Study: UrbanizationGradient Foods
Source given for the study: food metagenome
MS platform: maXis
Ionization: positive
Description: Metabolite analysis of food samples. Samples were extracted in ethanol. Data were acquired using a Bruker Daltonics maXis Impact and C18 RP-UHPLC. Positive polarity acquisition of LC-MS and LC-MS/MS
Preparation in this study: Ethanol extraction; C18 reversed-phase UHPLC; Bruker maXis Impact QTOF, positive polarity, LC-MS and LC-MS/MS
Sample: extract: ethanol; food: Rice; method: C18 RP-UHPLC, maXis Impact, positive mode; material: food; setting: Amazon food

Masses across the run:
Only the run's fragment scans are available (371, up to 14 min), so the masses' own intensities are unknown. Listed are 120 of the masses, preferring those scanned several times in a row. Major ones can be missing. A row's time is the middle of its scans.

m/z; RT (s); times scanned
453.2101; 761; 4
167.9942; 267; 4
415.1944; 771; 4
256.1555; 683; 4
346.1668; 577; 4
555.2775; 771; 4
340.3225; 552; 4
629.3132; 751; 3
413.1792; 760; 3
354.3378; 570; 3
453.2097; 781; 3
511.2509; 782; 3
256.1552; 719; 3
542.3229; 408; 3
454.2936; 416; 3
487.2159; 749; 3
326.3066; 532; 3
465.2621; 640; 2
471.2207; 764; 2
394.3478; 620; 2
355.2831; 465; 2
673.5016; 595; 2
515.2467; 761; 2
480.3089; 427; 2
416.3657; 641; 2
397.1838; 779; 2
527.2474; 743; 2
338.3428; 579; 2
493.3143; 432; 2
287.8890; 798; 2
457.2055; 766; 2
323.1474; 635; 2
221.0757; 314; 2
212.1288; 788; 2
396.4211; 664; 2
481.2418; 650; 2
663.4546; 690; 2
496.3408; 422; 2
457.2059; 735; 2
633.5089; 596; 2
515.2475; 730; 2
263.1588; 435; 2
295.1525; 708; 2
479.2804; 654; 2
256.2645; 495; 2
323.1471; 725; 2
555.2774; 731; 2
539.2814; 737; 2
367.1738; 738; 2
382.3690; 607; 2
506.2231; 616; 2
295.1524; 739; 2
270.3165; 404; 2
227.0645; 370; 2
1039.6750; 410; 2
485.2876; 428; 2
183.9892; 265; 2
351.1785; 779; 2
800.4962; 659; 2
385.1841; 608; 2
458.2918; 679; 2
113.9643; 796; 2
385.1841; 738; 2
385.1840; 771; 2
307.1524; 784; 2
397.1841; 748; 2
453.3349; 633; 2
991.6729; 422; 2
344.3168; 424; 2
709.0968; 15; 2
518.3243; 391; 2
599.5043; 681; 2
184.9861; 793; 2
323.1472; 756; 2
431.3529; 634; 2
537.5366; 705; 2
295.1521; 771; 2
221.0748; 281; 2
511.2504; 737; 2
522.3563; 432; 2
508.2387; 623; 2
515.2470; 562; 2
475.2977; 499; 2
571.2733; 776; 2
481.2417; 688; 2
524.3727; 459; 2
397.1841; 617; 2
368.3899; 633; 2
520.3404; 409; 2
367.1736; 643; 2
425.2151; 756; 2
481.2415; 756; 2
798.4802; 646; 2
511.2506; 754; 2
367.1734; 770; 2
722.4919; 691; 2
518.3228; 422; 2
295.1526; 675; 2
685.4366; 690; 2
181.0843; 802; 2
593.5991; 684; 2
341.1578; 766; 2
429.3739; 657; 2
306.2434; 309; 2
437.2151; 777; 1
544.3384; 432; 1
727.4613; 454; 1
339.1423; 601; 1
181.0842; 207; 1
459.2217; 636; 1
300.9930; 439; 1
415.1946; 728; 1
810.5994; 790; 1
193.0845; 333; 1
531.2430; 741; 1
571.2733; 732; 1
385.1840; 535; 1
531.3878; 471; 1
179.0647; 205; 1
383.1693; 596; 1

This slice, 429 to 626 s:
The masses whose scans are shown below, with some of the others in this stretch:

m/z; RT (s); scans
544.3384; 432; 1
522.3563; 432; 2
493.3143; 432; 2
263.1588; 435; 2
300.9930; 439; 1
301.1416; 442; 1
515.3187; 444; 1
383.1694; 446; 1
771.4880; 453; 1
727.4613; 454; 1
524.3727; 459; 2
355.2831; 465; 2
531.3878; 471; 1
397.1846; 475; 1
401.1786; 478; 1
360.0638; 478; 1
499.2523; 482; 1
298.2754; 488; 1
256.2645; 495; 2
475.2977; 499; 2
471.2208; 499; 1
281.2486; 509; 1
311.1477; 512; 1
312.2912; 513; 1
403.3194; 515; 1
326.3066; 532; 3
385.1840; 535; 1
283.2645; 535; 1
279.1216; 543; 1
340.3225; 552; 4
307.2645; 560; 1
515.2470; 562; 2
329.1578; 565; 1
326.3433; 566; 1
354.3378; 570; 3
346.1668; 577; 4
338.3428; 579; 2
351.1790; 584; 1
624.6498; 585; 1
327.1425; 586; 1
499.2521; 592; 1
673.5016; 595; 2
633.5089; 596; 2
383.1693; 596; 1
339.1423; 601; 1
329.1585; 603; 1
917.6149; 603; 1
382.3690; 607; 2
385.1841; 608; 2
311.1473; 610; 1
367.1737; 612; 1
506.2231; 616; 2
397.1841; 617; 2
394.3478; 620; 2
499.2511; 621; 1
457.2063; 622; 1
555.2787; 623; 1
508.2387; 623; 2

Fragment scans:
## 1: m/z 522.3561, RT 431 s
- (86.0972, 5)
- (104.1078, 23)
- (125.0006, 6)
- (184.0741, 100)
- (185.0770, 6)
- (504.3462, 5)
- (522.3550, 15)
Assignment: Fragments are those of a lysophosphatidylcholine. Mass fits LPC 18:1, C26H52NO7P, as [M+H]+.
Fragment ions:
  522.3550 C26H53NO7P+ precursor
  184.0741 C5H15NO4P+
  125.0006 C2H6O4P+
  104.1078 C5H14NO+
  86.0972 C5H12N+

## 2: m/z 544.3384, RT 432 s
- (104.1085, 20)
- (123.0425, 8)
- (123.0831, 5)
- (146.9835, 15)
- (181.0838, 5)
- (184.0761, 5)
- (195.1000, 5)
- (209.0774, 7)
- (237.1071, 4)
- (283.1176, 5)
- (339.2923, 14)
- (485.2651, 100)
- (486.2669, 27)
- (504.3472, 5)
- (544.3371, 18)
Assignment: Appears at about the same time as scan 1, and the two masses fit one molecule, C26H52NO7P, as [M+H]+ there and [M+Na]+ here. The ion is then C26H52NNaO7P+.

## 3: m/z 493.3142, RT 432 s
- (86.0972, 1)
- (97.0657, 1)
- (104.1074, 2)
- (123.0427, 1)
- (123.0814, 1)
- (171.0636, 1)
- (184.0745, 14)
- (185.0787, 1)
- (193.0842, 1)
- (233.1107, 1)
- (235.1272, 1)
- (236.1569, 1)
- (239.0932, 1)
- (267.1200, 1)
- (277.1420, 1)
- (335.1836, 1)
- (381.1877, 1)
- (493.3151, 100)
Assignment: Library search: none. Formula: undetermined. By mass alone: 104.1074 C5H14NO+, 97.0657 C6H9O+, 86.0972 C5H12N+. Commonly read as 104.1074 (choline), though other structures fit.

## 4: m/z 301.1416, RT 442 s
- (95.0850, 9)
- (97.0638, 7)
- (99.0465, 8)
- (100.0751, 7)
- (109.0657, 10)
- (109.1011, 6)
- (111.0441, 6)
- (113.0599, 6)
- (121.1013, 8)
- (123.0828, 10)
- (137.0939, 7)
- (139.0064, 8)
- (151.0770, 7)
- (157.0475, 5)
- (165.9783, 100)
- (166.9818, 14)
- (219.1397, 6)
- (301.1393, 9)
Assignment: Best ion formula, uncertain: C16H22NaO4+. Much of the strong signal is not assigned to this ion.

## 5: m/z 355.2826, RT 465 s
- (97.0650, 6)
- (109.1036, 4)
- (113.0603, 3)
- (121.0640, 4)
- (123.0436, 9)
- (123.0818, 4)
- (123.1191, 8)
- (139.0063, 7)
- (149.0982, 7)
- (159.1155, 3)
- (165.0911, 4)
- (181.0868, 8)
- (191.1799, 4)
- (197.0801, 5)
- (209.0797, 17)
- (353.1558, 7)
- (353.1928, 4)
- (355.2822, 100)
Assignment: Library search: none. Formula: undetermined. By mass alone: 113.0603 C6H9O2+.

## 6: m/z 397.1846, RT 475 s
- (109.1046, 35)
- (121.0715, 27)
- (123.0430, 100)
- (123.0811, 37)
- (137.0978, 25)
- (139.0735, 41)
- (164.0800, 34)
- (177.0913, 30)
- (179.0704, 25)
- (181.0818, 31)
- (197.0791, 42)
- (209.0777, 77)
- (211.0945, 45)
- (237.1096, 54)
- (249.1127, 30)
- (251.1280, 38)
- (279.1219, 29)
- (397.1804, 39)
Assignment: Ion formula C18H30NaO8+; adduct and structure open. A better scan would help confirm this.

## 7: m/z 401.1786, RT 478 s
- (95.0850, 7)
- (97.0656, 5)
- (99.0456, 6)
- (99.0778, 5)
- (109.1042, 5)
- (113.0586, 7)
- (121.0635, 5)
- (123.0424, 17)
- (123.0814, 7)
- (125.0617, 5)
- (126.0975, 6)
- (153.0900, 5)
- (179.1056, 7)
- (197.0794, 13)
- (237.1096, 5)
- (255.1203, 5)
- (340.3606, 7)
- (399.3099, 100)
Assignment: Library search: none. Formula: undetermined. By mass alone: 97.0656 C6H9O+.

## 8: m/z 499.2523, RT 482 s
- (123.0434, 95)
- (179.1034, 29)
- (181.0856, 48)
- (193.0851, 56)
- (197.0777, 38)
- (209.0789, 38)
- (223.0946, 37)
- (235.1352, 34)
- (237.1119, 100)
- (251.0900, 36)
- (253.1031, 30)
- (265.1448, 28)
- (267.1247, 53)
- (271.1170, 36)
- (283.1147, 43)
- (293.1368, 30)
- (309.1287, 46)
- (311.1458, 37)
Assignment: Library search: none. Formula: undetermined.

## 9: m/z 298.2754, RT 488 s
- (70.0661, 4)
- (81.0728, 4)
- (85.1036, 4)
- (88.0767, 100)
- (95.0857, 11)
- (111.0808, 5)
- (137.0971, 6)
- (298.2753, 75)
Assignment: Best ion formula, uncertain: C18H36NO2+. A better scan would help confirm this. (p = 0.76).
Fragment ions:
  298.2753 C18H36NO2+ precursor
  137.0971 C9H13O+
  111.0808 C7H11O+
  95.0857 C7H11+
  88.0767 C4H10NO+
  70.0661 C4H8N+
Possible structures for C18H35NO2 [M+H]+ (probability):
  1-morpholin-4-yltetradecan-1-one, CCCCCCCCCCCCCC(=O)N1CCOCC1 0.10
  other 0.90

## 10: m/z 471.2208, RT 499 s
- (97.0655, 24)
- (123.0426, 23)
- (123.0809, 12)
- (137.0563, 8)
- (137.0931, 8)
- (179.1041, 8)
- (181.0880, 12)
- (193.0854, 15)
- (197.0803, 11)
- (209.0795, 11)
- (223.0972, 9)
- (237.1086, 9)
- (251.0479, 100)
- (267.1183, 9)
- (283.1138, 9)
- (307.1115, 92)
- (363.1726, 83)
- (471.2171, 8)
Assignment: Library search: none. Formula: undetermined. By mass alone: 97.0655 C6H9O+.

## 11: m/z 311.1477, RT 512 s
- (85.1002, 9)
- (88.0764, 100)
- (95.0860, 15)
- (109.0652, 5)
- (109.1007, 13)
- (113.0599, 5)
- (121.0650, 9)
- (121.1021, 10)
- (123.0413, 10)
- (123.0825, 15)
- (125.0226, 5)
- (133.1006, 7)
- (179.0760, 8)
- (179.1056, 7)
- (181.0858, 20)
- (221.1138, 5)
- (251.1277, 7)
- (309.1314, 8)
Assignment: Best ion formula, uncertain: C14H24NaO6+. The call may need more than this one scan. Much of the strong signal is not assigned to this ion.

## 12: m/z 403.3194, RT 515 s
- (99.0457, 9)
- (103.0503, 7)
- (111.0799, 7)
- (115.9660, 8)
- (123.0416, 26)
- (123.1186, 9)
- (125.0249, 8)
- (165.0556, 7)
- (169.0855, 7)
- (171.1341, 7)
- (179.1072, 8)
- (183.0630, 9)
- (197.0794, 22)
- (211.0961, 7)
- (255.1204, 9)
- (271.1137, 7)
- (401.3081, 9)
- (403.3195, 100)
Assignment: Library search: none. Formula: undetermined. By mass alone: 125.0249 C6H5O3+, 103.0503 C3H7N2O2+.

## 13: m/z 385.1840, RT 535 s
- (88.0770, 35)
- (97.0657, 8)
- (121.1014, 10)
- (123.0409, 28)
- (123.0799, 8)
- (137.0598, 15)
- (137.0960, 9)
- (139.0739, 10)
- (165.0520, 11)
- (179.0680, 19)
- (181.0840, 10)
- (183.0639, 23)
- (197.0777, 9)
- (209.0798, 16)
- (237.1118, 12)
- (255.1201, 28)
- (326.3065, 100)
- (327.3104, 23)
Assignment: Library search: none. Formula: undetermined. By mass alone: 121.1014 C9H13+, 97.0657 C6H9O+, 88.0770 C4H10NO+.

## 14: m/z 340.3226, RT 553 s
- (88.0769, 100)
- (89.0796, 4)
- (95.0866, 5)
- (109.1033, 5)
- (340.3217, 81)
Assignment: Best ion formula, uncertain: C21H42NO2+. A better scan would help confirm this. (p = 0.85).
Fragment ions:
  340.3217 C21H42NO2+ precursor
  95.0866 C7H11+
  88.0769 C4H10NO+

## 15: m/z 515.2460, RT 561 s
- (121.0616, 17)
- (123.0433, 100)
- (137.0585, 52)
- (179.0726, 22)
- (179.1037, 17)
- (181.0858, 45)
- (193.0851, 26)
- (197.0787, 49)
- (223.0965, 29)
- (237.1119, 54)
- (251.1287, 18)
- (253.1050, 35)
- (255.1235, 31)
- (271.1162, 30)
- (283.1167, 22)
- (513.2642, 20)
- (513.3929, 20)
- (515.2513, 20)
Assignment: Best ion formula, uncertain: C23H40NaO11+. A better scan would help confirm this. (p = 0.74).
Fragment ions:
  515.2513 C23H40NaO11+ precursor
  283.1167 C12H20NaO6+
  271.1162 C11H20NaO6+
  251.1287 C14H19O4+
  223.0965 C10H16NaO4+
  193.0851 C9H14NaO3+

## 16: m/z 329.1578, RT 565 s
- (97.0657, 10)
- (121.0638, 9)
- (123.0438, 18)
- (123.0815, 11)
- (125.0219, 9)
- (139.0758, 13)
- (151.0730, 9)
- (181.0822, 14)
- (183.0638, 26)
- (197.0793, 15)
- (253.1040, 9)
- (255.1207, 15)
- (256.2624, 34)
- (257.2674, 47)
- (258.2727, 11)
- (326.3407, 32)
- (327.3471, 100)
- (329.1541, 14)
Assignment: Best ion formula, uncertain: C14H26NaO7+. This ion alone may not settle the call. Much of the strong signal is not assigned to this ion.

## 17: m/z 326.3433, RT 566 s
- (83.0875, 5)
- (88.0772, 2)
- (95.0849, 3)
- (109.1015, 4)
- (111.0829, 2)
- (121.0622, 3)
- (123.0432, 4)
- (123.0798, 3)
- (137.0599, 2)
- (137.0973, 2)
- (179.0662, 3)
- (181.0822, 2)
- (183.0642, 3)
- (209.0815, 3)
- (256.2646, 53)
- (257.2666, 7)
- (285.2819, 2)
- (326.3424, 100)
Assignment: Likely formula C21H43NO ([M+H]+, ion C21H44NO+). (p = 0.93). Likely class: Fatty Acyls.
Fragment ions:
  326.3424 C21H44NO+ precursor
  256.2646 C16H34NO+ (loss of C5H10)
  109.1015 C8H13+
  88.0772 C4H10NO+
Possible structures for C21H43NO [M+H]+ (probability):
  amylamine-C16:0, CCCCCCCCCCCCCCCC(=O)NCCCCC 0.09
  CCCCCCCCCCCCCCCC(=O)NCC(C)CC (in silico) 0.04
  other 0.87

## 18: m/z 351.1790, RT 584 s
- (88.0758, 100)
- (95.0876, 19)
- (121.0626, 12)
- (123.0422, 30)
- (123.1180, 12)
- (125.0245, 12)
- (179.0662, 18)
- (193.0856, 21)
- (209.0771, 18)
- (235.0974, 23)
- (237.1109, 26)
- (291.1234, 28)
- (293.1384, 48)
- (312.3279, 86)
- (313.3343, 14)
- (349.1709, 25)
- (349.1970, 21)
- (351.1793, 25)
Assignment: Best ion formula, uncertain: C17H28NaO6+. A better scan would help confirm this. Much of the strong signal is not assigned to this ion.

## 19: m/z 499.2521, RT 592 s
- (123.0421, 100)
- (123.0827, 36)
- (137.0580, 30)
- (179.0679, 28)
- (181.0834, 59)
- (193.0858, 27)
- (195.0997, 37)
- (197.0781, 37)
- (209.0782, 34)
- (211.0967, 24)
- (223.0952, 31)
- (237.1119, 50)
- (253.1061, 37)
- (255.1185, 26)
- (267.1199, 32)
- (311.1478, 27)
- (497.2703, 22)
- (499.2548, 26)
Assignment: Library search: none. Formula: undetermined.

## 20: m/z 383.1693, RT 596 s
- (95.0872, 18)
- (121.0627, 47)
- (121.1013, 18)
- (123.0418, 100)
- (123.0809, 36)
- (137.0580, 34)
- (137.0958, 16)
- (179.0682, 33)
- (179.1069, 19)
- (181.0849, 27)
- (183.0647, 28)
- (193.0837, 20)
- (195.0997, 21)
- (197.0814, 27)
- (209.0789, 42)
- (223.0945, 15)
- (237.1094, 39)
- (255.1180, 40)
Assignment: Likely formula C17H28O8 ([M+Na]+, ion C17H28NaO8+). (p = 0.84).
Fragment ions:
  183.0647 C7H12NaO4+
  121.1013 C9H13+
  121.0627 C6H10NaO+
  95.0872 C7H11+

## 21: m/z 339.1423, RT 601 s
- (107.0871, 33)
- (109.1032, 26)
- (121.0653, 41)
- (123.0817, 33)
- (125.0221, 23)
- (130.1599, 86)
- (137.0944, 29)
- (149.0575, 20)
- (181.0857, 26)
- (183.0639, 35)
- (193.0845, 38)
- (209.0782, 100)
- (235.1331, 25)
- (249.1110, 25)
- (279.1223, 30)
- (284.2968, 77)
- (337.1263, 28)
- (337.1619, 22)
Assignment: Best ion formula, uncertain: C15H24NaO7+. The call may need more than this one scan.

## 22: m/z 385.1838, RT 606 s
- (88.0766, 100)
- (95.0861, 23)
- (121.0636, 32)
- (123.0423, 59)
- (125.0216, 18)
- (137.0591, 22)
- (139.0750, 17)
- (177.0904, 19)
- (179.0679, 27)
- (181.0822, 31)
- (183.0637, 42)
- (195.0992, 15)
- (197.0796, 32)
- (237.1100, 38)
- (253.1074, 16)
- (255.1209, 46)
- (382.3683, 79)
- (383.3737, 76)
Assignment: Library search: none. Formula: undetermined. By mass alone: 95.0861 C7H11+, 88.0766 C4H10NO+.

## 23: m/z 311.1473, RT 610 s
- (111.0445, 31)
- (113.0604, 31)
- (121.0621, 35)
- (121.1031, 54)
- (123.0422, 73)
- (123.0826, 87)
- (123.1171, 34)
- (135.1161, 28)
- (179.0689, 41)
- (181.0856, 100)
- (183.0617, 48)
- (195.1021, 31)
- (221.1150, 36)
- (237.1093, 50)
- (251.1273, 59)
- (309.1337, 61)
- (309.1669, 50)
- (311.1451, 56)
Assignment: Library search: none. Formula: undetermined. Neutral losses: C2H4O2 to 251.1273, C6H8O6 to 135.1161. By mass alone: 123.1171 C9H15+, 113.0604 C6H9O2+.

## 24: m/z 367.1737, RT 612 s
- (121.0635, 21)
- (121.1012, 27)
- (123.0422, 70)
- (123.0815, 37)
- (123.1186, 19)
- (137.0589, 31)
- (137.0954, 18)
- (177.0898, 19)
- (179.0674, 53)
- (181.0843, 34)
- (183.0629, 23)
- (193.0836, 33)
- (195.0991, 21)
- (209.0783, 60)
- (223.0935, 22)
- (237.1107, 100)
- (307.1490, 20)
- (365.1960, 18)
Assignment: Best ion formula, uncertain: C17H28NaO7+. The call may need more than this one scan. (p = 0.64).
Fragment ions:
  177.0898 C9H14NaO2+
  137.0954 C7H14NaO+
  123.1186 C9H15+
  121.1012 C9H13+
  121.0635 C6H10NaO+

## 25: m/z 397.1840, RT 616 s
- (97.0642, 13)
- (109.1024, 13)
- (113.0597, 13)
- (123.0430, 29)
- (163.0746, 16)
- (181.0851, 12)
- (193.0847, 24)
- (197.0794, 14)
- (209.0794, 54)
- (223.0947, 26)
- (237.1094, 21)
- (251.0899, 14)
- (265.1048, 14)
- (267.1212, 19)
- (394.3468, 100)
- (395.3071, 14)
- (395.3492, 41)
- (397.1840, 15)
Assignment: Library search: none. Formula: undetermined. By mass alone: 109.1024 C8H13+.

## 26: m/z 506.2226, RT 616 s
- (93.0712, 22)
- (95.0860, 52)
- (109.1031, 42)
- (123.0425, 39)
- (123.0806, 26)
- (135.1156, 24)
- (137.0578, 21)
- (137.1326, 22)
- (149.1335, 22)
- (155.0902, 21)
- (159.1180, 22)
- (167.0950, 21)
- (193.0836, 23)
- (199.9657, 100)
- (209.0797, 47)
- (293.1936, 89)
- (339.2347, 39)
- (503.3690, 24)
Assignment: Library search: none. Formula: undetermined. By mass alone: 159.1180 C12H15+, 149.1335 C11H17+, 95.0860 C7H11+, 93.0712 C7H9+.

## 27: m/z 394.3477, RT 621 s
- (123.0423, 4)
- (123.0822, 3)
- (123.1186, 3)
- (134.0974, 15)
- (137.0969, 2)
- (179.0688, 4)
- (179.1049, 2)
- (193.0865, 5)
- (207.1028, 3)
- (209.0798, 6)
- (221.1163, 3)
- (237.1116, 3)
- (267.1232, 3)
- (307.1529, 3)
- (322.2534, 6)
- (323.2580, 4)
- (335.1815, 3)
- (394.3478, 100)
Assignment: [M+H]+ of C28H43N; a weak lead is DODPA, CC(C)(C)CC(C)(C)c1ccc(Nc2ccc(C(C)(C)CC(C)(C)C)cc2)cc1 or something close to it.

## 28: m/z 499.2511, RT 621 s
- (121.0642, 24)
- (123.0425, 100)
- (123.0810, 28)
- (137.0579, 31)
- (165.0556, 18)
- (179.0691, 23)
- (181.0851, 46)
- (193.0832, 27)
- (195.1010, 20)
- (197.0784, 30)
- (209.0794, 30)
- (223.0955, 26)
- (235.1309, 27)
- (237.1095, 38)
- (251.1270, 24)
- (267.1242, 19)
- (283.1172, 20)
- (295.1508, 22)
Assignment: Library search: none. Formula: undetermined.

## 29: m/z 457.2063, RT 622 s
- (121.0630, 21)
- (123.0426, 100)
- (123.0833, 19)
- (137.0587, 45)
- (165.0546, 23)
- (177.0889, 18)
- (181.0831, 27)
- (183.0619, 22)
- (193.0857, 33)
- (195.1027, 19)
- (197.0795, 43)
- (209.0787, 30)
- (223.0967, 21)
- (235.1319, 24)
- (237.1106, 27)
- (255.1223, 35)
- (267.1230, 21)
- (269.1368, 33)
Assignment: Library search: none. Formula: undetermined.

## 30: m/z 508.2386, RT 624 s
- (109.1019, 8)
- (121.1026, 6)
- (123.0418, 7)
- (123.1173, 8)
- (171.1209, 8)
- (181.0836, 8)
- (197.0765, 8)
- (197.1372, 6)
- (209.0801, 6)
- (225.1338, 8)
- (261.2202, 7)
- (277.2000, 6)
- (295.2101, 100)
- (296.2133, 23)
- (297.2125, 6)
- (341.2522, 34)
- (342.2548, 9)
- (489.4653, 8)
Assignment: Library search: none. Formula: undetermined. By mass alone: 123.1173 C9H15+, 121.1026 C9H13+, 109.1019 C8H13+.

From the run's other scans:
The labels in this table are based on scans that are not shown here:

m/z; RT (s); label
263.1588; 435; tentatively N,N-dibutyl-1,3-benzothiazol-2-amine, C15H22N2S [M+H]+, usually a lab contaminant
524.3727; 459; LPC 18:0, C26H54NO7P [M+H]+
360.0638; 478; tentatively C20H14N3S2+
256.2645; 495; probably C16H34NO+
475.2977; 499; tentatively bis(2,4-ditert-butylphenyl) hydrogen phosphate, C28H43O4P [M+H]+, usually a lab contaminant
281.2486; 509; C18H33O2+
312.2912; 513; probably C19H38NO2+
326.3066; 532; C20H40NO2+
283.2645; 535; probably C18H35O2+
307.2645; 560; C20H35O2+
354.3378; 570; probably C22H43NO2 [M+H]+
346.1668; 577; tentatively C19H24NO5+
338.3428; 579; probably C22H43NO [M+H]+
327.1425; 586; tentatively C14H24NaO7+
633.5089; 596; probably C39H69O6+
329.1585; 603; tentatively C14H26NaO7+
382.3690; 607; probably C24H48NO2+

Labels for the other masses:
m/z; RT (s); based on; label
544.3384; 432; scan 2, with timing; probably [M+Na]+ of the molecule that gives 522.3563 (LPC 18:1)
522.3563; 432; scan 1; LPC 18:1, C26H52NO7P [M+H]+
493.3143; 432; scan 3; no label
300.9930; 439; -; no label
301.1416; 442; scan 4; tentatively C16H22NaO4+ (the spectrum may be mixed)
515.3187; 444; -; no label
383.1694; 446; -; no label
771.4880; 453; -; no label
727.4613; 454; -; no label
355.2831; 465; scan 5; no label
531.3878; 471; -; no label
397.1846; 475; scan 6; probably C18H30NaO8+
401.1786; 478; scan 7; no label
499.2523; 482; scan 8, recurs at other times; no label (perhaps background, or a peak's tail)
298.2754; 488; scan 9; tentatively C18H36NO2+
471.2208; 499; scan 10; no label
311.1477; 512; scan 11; tentatively C14H24NaO6+ (the spectrum may be mixed)
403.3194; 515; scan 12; no label
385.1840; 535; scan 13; no label
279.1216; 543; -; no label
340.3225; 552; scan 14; tentatively C21H42NO2+
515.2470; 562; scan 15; tentatively C23H40NaO11+
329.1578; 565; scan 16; tentatively C14H26NaO7+ (the spectrum may be mixed)
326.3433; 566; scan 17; probably C21H43NO [M+H]+
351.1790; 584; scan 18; tentatively C17H28NaO6+ (the spectrum may be mixed)
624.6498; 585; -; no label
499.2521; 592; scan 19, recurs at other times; no label (perhaps background, or a peak's tail)
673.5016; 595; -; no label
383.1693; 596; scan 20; probably C17H28O8 [M+Na]+
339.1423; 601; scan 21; tentatively C15H24NaO7+
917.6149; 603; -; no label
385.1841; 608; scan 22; no label
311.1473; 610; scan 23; no label
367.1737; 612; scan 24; tentatively C17H28NaO7+
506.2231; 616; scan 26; no label
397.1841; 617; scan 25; no label
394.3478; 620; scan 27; tentatively DODPA or an isomer, C28H43N [M+H]+, usually a lab contaminant
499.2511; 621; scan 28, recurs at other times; no label (perhaps background, or a peak's tail)
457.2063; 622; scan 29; no label
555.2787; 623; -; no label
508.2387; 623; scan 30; no label

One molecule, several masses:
- At 432 s, 2 masses probably come from one molecule, LPC 18:1 (C26H52NO7P): 522.3563 [M+H]+ and 544.3384 [M+Na]+.